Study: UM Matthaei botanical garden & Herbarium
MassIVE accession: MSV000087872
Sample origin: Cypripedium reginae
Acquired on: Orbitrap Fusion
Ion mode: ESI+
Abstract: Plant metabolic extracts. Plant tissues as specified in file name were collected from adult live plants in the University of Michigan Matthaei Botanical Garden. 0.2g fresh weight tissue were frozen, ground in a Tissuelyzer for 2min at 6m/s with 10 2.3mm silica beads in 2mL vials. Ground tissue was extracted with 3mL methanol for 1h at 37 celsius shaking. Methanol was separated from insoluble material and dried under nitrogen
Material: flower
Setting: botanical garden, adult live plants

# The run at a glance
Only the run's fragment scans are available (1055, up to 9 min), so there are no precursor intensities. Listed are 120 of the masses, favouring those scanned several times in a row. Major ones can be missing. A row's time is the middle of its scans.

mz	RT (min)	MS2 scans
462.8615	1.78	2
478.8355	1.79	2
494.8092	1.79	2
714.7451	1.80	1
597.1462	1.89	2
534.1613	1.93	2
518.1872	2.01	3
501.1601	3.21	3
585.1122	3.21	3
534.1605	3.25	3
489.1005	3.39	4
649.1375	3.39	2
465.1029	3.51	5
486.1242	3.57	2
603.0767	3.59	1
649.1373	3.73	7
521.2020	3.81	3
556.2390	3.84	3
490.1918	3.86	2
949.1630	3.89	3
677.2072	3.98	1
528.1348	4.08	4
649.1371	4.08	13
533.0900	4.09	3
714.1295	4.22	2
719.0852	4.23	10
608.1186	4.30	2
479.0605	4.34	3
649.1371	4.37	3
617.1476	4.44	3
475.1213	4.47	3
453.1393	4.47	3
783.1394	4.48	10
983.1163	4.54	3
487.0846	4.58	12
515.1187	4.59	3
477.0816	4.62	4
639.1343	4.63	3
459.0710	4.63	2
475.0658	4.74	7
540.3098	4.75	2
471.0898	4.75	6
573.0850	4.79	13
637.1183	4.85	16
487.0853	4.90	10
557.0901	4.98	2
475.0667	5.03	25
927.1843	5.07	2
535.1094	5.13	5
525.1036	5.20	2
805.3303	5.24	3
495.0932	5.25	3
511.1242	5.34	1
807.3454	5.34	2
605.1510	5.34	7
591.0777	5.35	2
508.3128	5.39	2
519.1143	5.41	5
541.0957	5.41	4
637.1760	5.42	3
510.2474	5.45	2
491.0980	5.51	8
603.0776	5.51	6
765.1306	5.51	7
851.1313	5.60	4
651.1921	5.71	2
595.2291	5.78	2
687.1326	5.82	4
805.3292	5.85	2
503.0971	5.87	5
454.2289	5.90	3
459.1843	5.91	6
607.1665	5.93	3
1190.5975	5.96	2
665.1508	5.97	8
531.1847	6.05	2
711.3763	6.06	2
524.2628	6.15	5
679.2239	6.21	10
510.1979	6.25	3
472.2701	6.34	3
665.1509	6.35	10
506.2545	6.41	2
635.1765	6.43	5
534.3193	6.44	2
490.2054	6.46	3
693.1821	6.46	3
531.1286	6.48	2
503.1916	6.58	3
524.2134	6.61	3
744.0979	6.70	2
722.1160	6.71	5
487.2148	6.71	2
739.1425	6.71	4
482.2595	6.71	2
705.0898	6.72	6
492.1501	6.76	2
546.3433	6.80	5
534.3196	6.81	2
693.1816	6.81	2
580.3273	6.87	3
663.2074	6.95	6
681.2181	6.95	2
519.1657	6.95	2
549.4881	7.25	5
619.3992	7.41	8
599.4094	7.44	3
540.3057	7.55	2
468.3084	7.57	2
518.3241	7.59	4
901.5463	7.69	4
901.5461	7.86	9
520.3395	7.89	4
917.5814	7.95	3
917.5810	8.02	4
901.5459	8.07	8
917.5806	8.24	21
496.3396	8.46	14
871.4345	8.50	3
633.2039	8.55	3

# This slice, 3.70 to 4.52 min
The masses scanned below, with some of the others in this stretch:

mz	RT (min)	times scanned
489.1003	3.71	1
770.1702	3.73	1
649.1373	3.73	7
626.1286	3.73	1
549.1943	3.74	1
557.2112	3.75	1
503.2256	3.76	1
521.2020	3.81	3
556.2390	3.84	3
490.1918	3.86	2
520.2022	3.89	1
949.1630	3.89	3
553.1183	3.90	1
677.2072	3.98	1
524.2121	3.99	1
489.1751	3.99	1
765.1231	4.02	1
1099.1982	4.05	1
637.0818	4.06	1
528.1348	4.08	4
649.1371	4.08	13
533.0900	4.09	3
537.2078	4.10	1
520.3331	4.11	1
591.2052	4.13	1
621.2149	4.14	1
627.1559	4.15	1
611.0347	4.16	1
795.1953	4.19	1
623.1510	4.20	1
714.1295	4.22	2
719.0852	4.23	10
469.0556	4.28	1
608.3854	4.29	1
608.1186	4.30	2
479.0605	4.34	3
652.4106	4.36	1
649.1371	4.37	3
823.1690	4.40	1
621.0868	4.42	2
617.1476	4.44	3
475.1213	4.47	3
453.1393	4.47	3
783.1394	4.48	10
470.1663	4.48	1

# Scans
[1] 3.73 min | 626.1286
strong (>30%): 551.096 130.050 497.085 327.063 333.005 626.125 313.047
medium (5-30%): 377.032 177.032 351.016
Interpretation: Mass differences fit C2H5NO2 to 551.096, C5H7NO3 to 497.085. By mass alone: 130.050 C5H8NO3+.

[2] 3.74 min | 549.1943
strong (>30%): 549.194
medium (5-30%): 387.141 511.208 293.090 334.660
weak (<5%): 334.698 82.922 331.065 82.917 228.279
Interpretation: Ion formula probably C25H34NaO12+.

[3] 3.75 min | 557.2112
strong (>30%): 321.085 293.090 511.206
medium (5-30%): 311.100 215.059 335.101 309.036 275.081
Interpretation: Mass differences fit CH2O2 to 511.206.

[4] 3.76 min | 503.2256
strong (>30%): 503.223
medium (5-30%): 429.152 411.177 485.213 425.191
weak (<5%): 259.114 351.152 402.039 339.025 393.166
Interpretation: Ion formula probably C25H36NaO9+.

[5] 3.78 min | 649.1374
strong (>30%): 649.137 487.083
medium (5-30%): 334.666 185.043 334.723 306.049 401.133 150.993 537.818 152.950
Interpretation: Ion C27H30NaO17+, likely [M+Na]+ of C27H30O17; structure open.

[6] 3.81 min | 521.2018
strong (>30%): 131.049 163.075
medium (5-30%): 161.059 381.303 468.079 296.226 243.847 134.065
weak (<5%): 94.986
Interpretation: Composition C26H33O11+; not identified further. (p = 1.00).
Peaks: 163.075 = C10H11O2+ | 161.059 = C10H9O2+ | 131.049 = C9H7O+

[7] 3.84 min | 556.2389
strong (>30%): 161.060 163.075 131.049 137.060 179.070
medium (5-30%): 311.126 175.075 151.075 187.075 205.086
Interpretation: Tentatively COc1cc(C(OC2OC(CO)C(O)C(O)C2O)C(CO)Oc2ccc(C=CCO)cc2OC)ccc1O or a related isomer (C26H34O12, [M+NH4]+). (p = 0.53).
Peaks: 205.086 = C12H13O3+ | 187.075 = C12H11O2+ | 179.070 = C10H11O3+ | 175.075 = C11H11O2+ | 163.075 = C10H11O2+ | 161.060 = C10H9O2+ | 151.075 = C9H11O2+ | 137.060 = C8H9O2+ | 131.049 = C9H7O+

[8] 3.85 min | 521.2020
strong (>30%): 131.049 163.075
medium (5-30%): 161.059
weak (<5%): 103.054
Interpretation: Comes out with scan 7, and together they fit one molecule, C26H34O12, as [M+NH4]+ there and [M+H-H2O]+ here. So this ion is probably C26H33O11+.
Peaks: 163.075 = C10H11O2+ | 161.059 = C10H9O2+ | 131.049 = C9H7O+ | 103.054 = C8H7+

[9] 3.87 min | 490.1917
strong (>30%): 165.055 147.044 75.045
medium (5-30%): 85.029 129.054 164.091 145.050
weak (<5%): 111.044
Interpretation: Ion C21H32NO12+, likely [M+NH4]+ of C21H28O12; structure open. (p = 1.00).
Peaks: 165.055 = C9H9O3+ | 164.091 = C6H14NO4+ | 147.044 = C9H7O2+ | 145.050 = C6H9O4+ | 129.054 = C6H9O3+ | 111.044 = C6H7O2+ | 85.029 = C4H5O2+ | 75.045 = C3H7O2+

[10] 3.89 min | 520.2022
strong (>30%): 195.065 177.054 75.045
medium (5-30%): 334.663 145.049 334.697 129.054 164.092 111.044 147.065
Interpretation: Ion C22H34NO13+, likely [M+NH4]+ of C22H30O13; structure open. (p = 0.86).
Peaks: 195.065 = C10H11O4+ | 177.054 = C10H9O3+ | 164.092 = C6H14NO4+ | 147.065 = C6H11O4+ | 145.049 = C6H9O4+ | 129.054 = C6H9O3+ | 111.044 = C6H7O2+ | 75.045 = C3H7O2+
Possible structures for C22H30O13 [M+NH4]+ (probability): Clemomandshuricoside B, COc1cc(C=CC(=O)OC2OC(COC3OC(C)C(O)C(O)C3O)C(O)C(O)C2O)ccc1O 0.11 | something else 0.89

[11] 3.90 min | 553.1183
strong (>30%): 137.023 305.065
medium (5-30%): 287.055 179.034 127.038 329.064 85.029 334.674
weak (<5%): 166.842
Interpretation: Ion C24H25O15+, likely [M+H]+ of C24H24O15; structure open. (p = 0.96).
Peaks: 305.065 = C15H13O7+ | 287.055 = C15H11O6+ | 179.034 = C9H7O4+ | 137.023 = C7H5O3+ | 127.038 = C6H7O3+ | 85.029 = C4H5O2+
Possible structures for C24H24O15 [M+H]+ (probability): O=C(O)CC(=O)OCC1OC(OC2=C(c3cc(O)c(O)c(O)c3)OC3C=C(O)C=C(O)C3=C2)C(O)C(O)C1O 0.11 | O=C(CC(=O)OC1OC(CO)C(O)C(O)C1O)OC1=C(c2ccc(O)c(O)c2)OC2C=C(O)C=C(O)C2C1=O 0.03 | something else 0.86

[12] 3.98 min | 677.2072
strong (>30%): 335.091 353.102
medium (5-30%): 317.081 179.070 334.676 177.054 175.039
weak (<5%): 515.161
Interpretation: Ion formula probably C32H37O16+. (p = 0.85).
Peaks: 353.102 = C20H17O6+ | 335.091 = C20H15O5+ | 317.081 = C20H13O4+ | 179.070 = C10H11O3+ | 177.054 = C10H9O3+ | 175.039 = C10H7O3+

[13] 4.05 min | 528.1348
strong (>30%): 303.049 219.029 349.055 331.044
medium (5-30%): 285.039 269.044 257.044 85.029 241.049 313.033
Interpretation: Ion C22H26NO14+, likely [M+NH4]+ of C22H22O14; structure open. (p = 0.98).
Peaks: 349.055 = C16H13O9+ | 303.049 = C15H11O7+ | 269.044 = C15H9O5+ | 257.044 = C14H9O5+ | 241.049 = C14H9O4+ | 219.029 = C11H7O5+ | 85.029 = C4H5O2+

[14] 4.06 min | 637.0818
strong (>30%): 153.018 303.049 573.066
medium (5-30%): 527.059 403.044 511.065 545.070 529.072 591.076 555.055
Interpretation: Ion C30H21O16+, likely [M+H]+ of C30H20O16; structure open. (p = 0.92).
Peaks: 591.076 = C29H19O14+ (CH2O2 lost) | 573.066 = C29H17O13+ (CH2O2 + H2O lost) | 555.055 = C29H15O12+ | 153.018 = C7H5O4+
Possible structures for C30H20O16 [M+H]+ (probability): O=C1c2c(O)cc(O)cc2OC(c2cc(O)c(O)c(O)c2-c2c(-c3oc4cc(O)cc(O)c4c(=O)c3O)cc(O)c(O)c2O)C1O (in silico) 0.11 | something else 0.89

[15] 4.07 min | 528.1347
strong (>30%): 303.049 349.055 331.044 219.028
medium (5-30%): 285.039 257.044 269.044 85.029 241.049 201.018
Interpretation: Ion C22H26NO14+, likely [M+NH4]+ of C22H22O14; structure open. (p = 0.98).
Peaks: 349.055 = C16H13O9+ | 303.049 = C15H11O7+ | 285.039 = C15H9O6+ | 269.044 = C15H9O5+ | 257.044 = C14H9O5+ | 219.028 = C11H7O5+ | 85.029 = C4H5O2+

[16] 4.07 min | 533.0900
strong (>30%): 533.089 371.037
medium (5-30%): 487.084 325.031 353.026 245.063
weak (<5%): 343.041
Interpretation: Elutes with scan 13, and together they fit one molecule, C22H22O14, as [M+NH4]+ there and [M+Na]+ here. The ion is then C22H22NaO14+.
Peaks: 533.089 = precursor | 487.084 = C21H20NaO12+ (CH2O2 lost) | 371.037 = C16H12NaO9+ | 325.031 = C15H10NaO7+ | 245.063 = C8H14NaO7+

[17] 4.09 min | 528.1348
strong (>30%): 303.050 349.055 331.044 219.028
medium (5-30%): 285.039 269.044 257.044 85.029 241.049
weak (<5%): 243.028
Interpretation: Ion C22H26NO14+, likely [M+NH4]+ of C22H22O14; structure open. (p = 0.98).
Peaks: 349.055 = C16H13O9+ | 331.044 = C16H11O8+ | 303.050 = C15H11O7+ | 285.039 = C15H9O6+ | 257.044 = C14H9O5+ | 241.049 = C14H9O4+ | 219.028 = C11H7O5+ | 85.029 = C4H5O2+

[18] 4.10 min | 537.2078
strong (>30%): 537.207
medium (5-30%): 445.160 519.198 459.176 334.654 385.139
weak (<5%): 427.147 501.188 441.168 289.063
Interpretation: Ion formula probably C25H33N2O11+. A better scan would help confirm this. (p = 0.69).
Peaks: 537.207 = precursor | 519.198 = C25H31N2O10+ (H2O lost) | 501.188 = C25H29N2O9+ (2 H2O lost) | 459.176 = C23H27N2O8+ (C2H6O3 lost) | 445.160 = C22H25N2O8+ (C3H8O3 lost) | 427.147 = C19H25NO10+• | 385.139 = C20H21N2O6+

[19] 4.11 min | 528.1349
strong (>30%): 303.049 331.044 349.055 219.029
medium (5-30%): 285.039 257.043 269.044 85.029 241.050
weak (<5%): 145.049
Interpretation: Ion C22H26NO14+, likely [M+NH4]+ of C22H22O14; structure open. (p = 0.98).
Peaks: 349.055 = C16H13O9+ | 331.044 = C16H11O8+ | 303.049 = C15H11O7+ | 285.039 = C15H9O6+ | 241.050 = C14H9O4+ | 219.029 = C11H7O5+ | 145.049 = C6H9O4+ | 85.029 = C4H5O2+

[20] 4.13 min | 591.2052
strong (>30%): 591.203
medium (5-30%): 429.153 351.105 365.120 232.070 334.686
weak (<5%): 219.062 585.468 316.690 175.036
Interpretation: Tentatively Citrusin B, COc1cc(C(O)C(CO)Oc2c(OC)cc(C=CCO)cc2OC)ccc1OC1OC(CO)C(O)C(O)C1O or a related isomer (C27H36O13, [M+Na]+). (p = 0.58).
Peaks: 591.203 = precursor | 429.153 = C21H26NaO8+ | 365.120 = C16H22NaO8+ | 351.105 = C15H20NaO8+ | 219.062 = C10H12NaO4+ | 175.036 = C8H8NaO3+

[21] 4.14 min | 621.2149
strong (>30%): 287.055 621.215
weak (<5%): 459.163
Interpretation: Tentatively COc1cc(C=CCO)cc(OC)c1OC(CO)C(O)c1cc(OC)c(OC2OC(CO)C(O)C(O)C2O)c(OC)c1 or a related isomer (C28H38O14, [M+Na]+). (p = 0.50).
Peaks: 621.215 = precursor | 459.163 = C22H28NaO9+ | 287.055 = C15H11O6+
Possible structures for C28H38O14 [M+Na]+ (probability): COc1cc(C=CCO)cc(OC)c1OC(CO)C(O)c1cc(OC)c(OC2OC(CO)C(O)C(O)C2O)c(OC)c1 0.07 | COc1cc(C(O)C(COC2OC(CO)C(O)C(O)C2O)Oc2c(OC)cc(CC=CO)cc2OC)cc(OC)c1O 0.05 | something else 0.88

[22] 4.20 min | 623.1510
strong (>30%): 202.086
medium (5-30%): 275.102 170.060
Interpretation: Ion formula probably C30H27N2O13+. (p = 0.69).
Peaks: 275.102 = C14H15N2O4+ | 202.086 = C12H12NO2+ | 170.060 = C11H8NO+
Possible structures for C30H26N2O13 [M+H]+ (probability): Calcein, O=C(O)CN(CC(=O)O)Cc1cc2c(cc1O)Oc1cc(O)c(CN(CC(=O)O)CC(=O)O)cc1C21OC(=O)c2ccccc21 0.42 | something else 0.58

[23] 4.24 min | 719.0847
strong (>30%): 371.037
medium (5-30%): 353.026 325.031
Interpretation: Formula candidates: C32H24NaO18+ 0.20.

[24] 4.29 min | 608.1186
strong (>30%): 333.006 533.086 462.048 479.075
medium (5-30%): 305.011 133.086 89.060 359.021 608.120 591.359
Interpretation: Mass differences fit C2H5NO2 to 533.086. By mass alone: 133.086 C6H13O3+, 89.060 C4H9O2+.

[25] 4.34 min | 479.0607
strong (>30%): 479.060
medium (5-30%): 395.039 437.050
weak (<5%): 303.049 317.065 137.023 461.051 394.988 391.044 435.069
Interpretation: Mass differences fit C2H2O to 437.050. By mass alone: 137.023 C7H5O3+.

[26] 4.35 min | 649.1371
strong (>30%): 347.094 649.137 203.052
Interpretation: Ion C27H30NaO17+, likely [M+Na]+ of C27H30O17; structure open. (p = 0.97).
Peaks: 649.137 = precursor | 347.094 = C12H20NaO10+ | 203.052 = C6H12NaO6+
Possible structures for C27H30O17 [M+Na]+ (probability): Quercetin 3-beta-laminaribioside, O=c1c(OC2OC(CO)C(O)C(OC3OC(CO)C(O)C(O)C3O)C2O)c(-c2ccc(O)c(O)c2)oc2cc(O)cc(O)c12 0.12 | something else 0.88

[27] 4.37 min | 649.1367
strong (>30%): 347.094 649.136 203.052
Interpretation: Ion C27H30NaO17+, likely [M+Na]+ of C27H30O17; structure open. (p = 0.97). Likely class: Flavonoids.
Peaks: 649.136 = precursor | 347.094 = C12H20NaO10+ | 203.052 = C6H12NaO6+
Possible structures for C27H30O17 [M+Na]+ (probability): Quercetin 3-beta-laminaribioside, O=c1c(OC2OC(CO)C(O)C(OC3OC(CO)C(O)C(O)C3O)C2O)c(-c2ccc(O)c(O)c2)oc2cc(O)cc(O)c12 0.12 | something else 0.88

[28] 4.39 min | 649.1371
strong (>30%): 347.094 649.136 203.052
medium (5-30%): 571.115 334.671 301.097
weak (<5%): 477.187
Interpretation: Composition C27H30NaO17+; not identified further. (p = 0.93).
Peaks: 649.136 = precursor | 347.094 = C12H20NaO10+ | 203.052 = C6H12NaO6+
Possible structures for C27H30O17 [M+Na]+ (probability): O=c1c(O)c(-c2ccc(O)c(O)c2)oc2cc(OC3OC(COC4OC(CO)C(O)C(O)C4O)C(O)C(O)C3O)cc(O)c12 0.12 | O=c1cc(-c2cc(O)c(O)c(OC3OC(COC4OC(CO)C(O)C(O)C4O)C(O)C(O)C3O)c2)oc2cc(O)cc(O)c12 0.04 | something else 0.84

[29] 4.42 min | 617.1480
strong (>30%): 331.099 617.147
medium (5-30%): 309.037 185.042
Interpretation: [M+Na]+ of C27H30O15; probably kaempferol-3-O-rutinoside, CC1OC(OCC2OC(Oc3c(-c4ccc(O)cc4)oc4cc(O)cc(O)c4c3=O)C(O)C(O)C2O)C(O)C(O)C1O or a near isomer. (p = 0.83). Likely class: Flavonoids.
Peaks: 617.147 = precursor | 331.099 = C12H20NaO9+ | 309.037 = C15H10NaO6+ | 185.042 = C6H10NaO5+

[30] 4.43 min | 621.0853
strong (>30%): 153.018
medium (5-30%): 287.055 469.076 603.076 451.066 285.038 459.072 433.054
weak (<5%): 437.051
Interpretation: Mass differences fit H2O to 603.076. Formula candidates: C28H22NaO15+ 0.85. Top candidate: [M+Na]+ of C28H22O15. If C28H22NaO15+: peaks explained: 603.076 C28H20NaO14+, 469.076 C23H17O11+, 459.072 C25H15O9+, 451.066 C23H15O10+, 437.051 C22H13O10+, 433.054 C21H14NaO9+, 287.055 C15H11O6+, 285.038 C13H10NaO6+, 153.018 C7H5O4+.

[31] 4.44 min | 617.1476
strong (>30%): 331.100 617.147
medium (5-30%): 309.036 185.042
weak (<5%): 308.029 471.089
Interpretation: [M+Na]+ of C27H30O15; probably kaempferol-3-O-rutinoside, CC1OC(OCC2OC(Oc3c(-c4ccc(O)cc4)oc4cc(O)cc(O)c4c3=O)C(O)C(O)C2O)C(O)C(O)C1O or a near isomer. (p = 0.83).
Peaks: 617.147 = precursor | 471.089 = C21H20NaO11+ | 331.100 = C12H20NaO9+ | 309.036 = C15H10NaO6+ | 185.042 = C6H10NaO5+

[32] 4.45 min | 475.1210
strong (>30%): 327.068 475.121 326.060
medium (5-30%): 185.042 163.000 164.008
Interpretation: Ion C21H24NaO11+, likely [M+Na]+ of C21H24O11; structure open. (p = 0.99).
Peaks: 475.121 = precursor | 327.068 = C12H16NaO9+ | 326.060 = C12H15NaO9+• | 185.042 = C6H10NaO5+ | 163.000 = C6H4NaO4+

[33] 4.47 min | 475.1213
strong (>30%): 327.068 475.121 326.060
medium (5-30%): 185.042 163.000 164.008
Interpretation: Ion C21H24NaO11+, likely [M+Na]+ of C21H24O11; structure open. (p = 0.99).
Peaks: 475.121 = precursor | 327.068 = C12H16NaO9+ | 326.060 = C12H15NaO9+• | 185.042 = C6H10NaO5+ | 163.000 = C6H4NaO4+

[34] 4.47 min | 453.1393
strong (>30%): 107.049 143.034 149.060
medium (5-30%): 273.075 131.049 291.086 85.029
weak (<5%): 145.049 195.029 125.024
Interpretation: Appears at about the same time as scan 32, and the two masses fit one molecule, C21H24O11, as [M+Na]+ there and [M+H]+ here. So this ion is probably C21H25O11+.
Peaks: 291.086 = C15H15O6+ | 273.075 = C15H13O5+ | 195.029 = C9H7O5+ | 149.060 = C9H9O2+ | 145.049 = C6H9O4+ | 143.034 = C6H7O4+ | 131.049 = C9H7O+ | 125.024 = C6H5O3+ | 107.049 = C7H7O+ | 85.029 = C4H5O2+

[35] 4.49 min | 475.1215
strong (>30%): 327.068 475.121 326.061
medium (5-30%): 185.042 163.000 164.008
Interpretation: Ion C21H24NaO11+, likely [M+Na]+ of C21H24O11; structure open. (p = 0.99).
Peaks: 475.121 = precursor | 327.068 = C12H16NaO9+ | 326.061 = C12H15NaO9+• | 185.042 = C6H10NaO5+ | 163.000 = C6H4NaO4+

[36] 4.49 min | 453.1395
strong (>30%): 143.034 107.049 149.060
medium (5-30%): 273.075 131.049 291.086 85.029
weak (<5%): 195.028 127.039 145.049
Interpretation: Appears at about the same time as scan 32, and together they fit one molecule, C21H24O11, as [M+Na]+ there and [M+H]+ here. The ion is then C21H25O11+.
Peaks: 291.086 = C15H15O6+ | 273.075 = C15H13O5+ | 195.028 = C9H7O5+ | 149.060 = C9H9O2+ | 145.049 = C6H9O4+ | 143.034 = C6H7O4+ | 131.049 = C9H7O+ | 127.039 = C6H7O3+ | 107.049 = C7H7O+ | 85.029 = C4H5O2+

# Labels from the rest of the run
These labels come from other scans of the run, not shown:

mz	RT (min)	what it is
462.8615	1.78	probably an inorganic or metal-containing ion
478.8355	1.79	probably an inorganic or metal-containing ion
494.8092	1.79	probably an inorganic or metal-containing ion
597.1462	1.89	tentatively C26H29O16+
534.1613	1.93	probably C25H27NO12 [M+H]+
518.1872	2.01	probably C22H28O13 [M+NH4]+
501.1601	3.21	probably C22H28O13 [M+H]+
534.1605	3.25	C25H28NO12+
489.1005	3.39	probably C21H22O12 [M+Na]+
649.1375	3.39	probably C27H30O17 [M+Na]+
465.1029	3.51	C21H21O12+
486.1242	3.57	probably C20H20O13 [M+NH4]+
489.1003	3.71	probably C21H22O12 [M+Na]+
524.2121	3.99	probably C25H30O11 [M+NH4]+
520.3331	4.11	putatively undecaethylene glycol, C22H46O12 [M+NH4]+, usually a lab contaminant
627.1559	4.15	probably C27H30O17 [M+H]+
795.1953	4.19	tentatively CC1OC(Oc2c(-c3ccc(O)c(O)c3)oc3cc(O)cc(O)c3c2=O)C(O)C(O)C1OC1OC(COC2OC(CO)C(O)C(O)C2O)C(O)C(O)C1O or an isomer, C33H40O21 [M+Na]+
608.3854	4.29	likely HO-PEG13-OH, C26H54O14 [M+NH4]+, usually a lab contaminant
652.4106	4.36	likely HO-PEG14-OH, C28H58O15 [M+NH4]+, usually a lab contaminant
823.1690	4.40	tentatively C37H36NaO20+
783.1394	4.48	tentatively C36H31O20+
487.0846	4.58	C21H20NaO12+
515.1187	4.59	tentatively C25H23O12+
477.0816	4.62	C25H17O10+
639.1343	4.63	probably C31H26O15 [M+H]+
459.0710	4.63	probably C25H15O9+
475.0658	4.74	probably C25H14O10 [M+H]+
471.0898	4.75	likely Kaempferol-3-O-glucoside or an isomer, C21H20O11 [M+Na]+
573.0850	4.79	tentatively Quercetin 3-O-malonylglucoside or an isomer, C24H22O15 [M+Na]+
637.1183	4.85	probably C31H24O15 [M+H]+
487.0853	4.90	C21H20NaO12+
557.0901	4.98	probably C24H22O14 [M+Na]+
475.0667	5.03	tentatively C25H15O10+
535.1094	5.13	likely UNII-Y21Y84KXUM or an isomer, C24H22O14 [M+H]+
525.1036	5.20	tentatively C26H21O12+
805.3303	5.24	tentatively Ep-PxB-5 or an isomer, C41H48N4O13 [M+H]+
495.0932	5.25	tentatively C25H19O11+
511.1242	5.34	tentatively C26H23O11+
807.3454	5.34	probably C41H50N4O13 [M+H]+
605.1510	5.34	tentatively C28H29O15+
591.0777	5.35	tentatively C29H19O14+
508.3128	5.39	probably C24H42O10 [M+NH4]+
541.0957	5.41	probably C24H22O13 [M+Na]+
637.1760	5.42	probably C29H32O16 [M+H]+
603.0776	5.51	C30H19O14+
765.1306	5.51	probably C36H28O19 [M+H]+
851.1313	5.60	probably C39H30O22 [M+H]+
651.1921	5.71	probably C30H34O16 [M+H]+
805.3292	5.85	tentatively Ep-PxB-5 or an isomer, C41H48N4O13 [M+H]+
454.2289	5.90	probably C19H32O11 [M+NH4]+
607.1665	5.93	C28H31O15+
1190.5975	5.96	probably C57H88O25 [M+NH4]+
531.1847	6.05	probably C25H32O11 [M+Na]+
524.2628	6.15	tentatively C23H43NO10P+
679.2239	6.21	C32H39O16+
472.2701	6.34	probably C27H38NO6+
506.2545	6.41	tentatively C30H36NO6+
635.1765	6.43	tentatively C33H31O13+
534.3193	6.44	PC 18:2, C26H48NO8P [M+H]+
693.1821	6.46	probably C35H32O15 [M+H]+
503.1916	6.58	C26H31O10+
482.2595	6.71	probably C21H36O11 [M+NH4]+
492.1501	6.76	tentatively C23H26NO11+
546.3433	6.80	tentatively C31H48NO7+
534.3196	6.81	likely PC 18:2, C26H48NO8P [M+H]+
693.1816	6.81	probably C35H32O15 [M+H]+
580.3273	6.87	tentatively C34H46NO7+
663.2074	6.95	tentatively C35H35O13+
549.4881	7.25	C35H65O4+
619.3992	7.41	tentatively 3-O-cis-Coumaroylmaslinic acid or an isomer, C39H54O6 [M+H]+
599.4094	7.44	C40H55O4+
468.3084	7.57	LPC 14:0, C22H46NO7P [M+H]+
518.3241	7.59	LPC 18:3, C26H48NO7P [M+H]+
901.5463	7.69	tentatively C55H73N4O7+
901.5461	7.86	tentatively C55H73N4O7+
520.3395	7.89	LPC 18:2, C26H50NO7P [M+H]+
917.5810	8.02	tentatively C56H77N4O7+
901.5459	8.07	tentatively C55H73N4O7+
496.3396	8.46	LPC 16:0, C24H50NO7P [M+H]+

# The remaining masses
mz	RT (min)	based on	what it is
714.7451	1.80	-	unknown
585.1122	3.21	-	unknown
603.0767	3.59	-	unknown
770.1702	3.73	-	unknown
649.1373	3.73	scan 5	probably C27H30O17 [M+Na]+
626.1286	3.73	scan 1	unknown
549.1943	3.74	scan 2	tentatively C25H34NaO12+
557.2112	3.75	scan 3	unknown
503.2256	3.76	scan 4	tentatively C25H36NaO9+
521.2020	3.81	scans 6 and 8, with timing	probably [M+H-H2O]+ of the molecule that gives 556.2390 (C26H34O12)
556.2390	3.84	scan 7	tentatively COc1cc(C(OC2OC(CO)C(O)C(O)C2O)C(CO)Oc2ccc(C=CCO)cc2OC)ccc1O or an isomer, C26H34O12 [M+NH4]+
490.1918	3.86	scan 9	probably C21H28O12 [M+NH4]+
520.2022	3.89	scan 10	probably C22H30O13 [M+NH4]+
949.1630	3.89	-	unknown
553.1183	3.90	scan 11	probably C24H24O15 [M+H]+
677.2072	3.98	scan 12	tentatively C32H37O16+
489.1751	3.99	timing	probably [M+H-H2O]+ of the molecule that gives 524.2121 (C25H30O11)
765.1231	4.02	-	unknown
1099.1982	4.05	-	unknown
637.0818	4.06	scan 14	probably C30H20O16 [M+H]+
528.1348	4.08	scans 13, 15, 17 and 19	probably C22H22O14 [M+NH4]+
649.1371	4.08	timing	probably [M+Na]+ of the molecule that gives 627.1559 (C27H30O17)
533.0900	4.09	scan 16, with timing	probably [M+Na]+ of the molecule that gives 528.1348 (C22H22O14)
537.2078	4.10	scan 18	tentatively C25H33N2O11+
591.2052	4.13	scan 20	tentatively Citrusin B or an isomer, C27H36O13 [M+Na]+
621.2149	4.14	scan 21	tentatively COc1cc(C=CCO)cc(OC)c1OC(CO)C(O)c1cc(OC)c(OC2OC(CO)C(O)C(O)C2O)c(OC)c1 or an isomer, C28H38O14 [M+Na]+
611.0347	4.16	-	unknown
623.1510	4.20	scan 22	tentatively C30H27N2O13+
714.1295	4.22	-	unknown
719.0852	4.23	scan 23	unknown
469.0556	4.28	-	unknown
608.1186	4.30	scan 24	unknown
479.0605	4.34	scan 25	unknown
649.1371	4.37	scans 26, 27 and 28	probably C27H30O17 [M+Na]+
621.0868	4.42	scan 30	unknown
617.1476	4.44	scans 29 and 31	likely kaempferol-3-O-rutinoside or an isomer, C27H30O15 [M+Na]+
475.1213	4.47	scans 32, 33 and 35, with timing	probably [M+Na]+ of the molecule that gives 453.1393 (C21H24O11)
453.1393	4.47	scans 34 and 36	probably C21H24O11 [M+H]+
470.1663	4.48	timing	probably [M+NH4]+ of the molecule that gives 453.1393 (C21H24O11)
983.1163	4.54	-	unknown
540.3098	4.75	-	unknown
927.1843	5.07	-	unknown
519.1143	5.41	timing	probably [M+H]+ of the molecule that gives 541.0957 (C24H22O13)
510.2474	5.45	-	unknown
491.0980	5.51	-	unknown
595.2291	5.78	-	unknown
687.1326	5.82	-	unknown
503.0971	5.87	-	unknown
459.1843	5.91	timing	probably [M+Na]+ of the molecule that gives 454.2289 (C19H32O11)
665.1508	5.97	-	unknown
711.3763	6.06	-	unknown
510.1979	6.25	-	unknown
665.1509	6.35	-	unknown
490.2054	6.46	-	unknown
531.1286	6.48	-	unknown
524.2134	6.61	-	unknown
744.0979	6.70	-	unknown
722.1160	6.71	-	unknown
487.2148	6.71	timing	probably [M+Na]+ of the molecule that gives 482.2595 (C21H36O11)
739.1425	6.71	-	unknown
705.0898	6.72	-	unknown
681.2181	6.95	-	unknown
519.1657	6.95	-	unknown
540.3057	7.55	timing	probably [M+Na]+ of the molecule that gives 518.3241 (LPC 18:3)
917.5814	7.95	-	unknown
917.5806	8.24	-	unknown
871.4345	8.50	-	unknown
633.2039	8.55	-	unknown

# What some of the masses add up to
- At 3.84 min, 2 masses probably come from one molecule, tentatively COc1cc(C(OC2OC(CO)C(O)C(O)C2O)C(CO)Oc2ccc(C=CCO)cc2OC)ccc1O or an isomer (C26H34O12): 556.2390 [M+NH4]+ and 521.2020 [M+H-H2O]+.
- At 3.99 min, 2 masses probably come from one molecule, C25H30O11: 524.2121 [M+NH4]+ and 489.1751 [M+H-H2O]+.
- At 4.08 min, 2 masses probably come from one molecule, C22H22O14: 528.1348 [M+NH4]+ and 533.0900 [M+Na]+.
- At 4.15 min, 2 masses probably come from one molecule, C27H30O17: 627.1559 [M+H]+ and 649.1371 [M+Na]+.
- At 4.47 min, 3 masses probably come from one molecule, C21H24O11: 453.1393 [M+H]+, 475.1213 [M+Na]+ and 470.1663 [M+NH4]+.
- At 5.41 min, 2 masses probably come from one molecule, C24H22O13: 541.0957 [M+Na]+ and 519.1143 [M+H]+.
- At 5.90 min, 2 masses probably come from one molecule, C19H32O11: 454.2289 [M+NH4]+ and 459.1843 [M+Na]+.
- At 6.71 min, 2 masses probably come from one molecule, C21H36O11: 482.2595 [M+NH4]+ and 487.2148 [M+Na]+.
- At 7.59 min, 2 masses probably come from one molecule, LPC 18:3 (C26H48NO7P): 518.3241 [M+H]+ and 540.3057 [M+Na]+.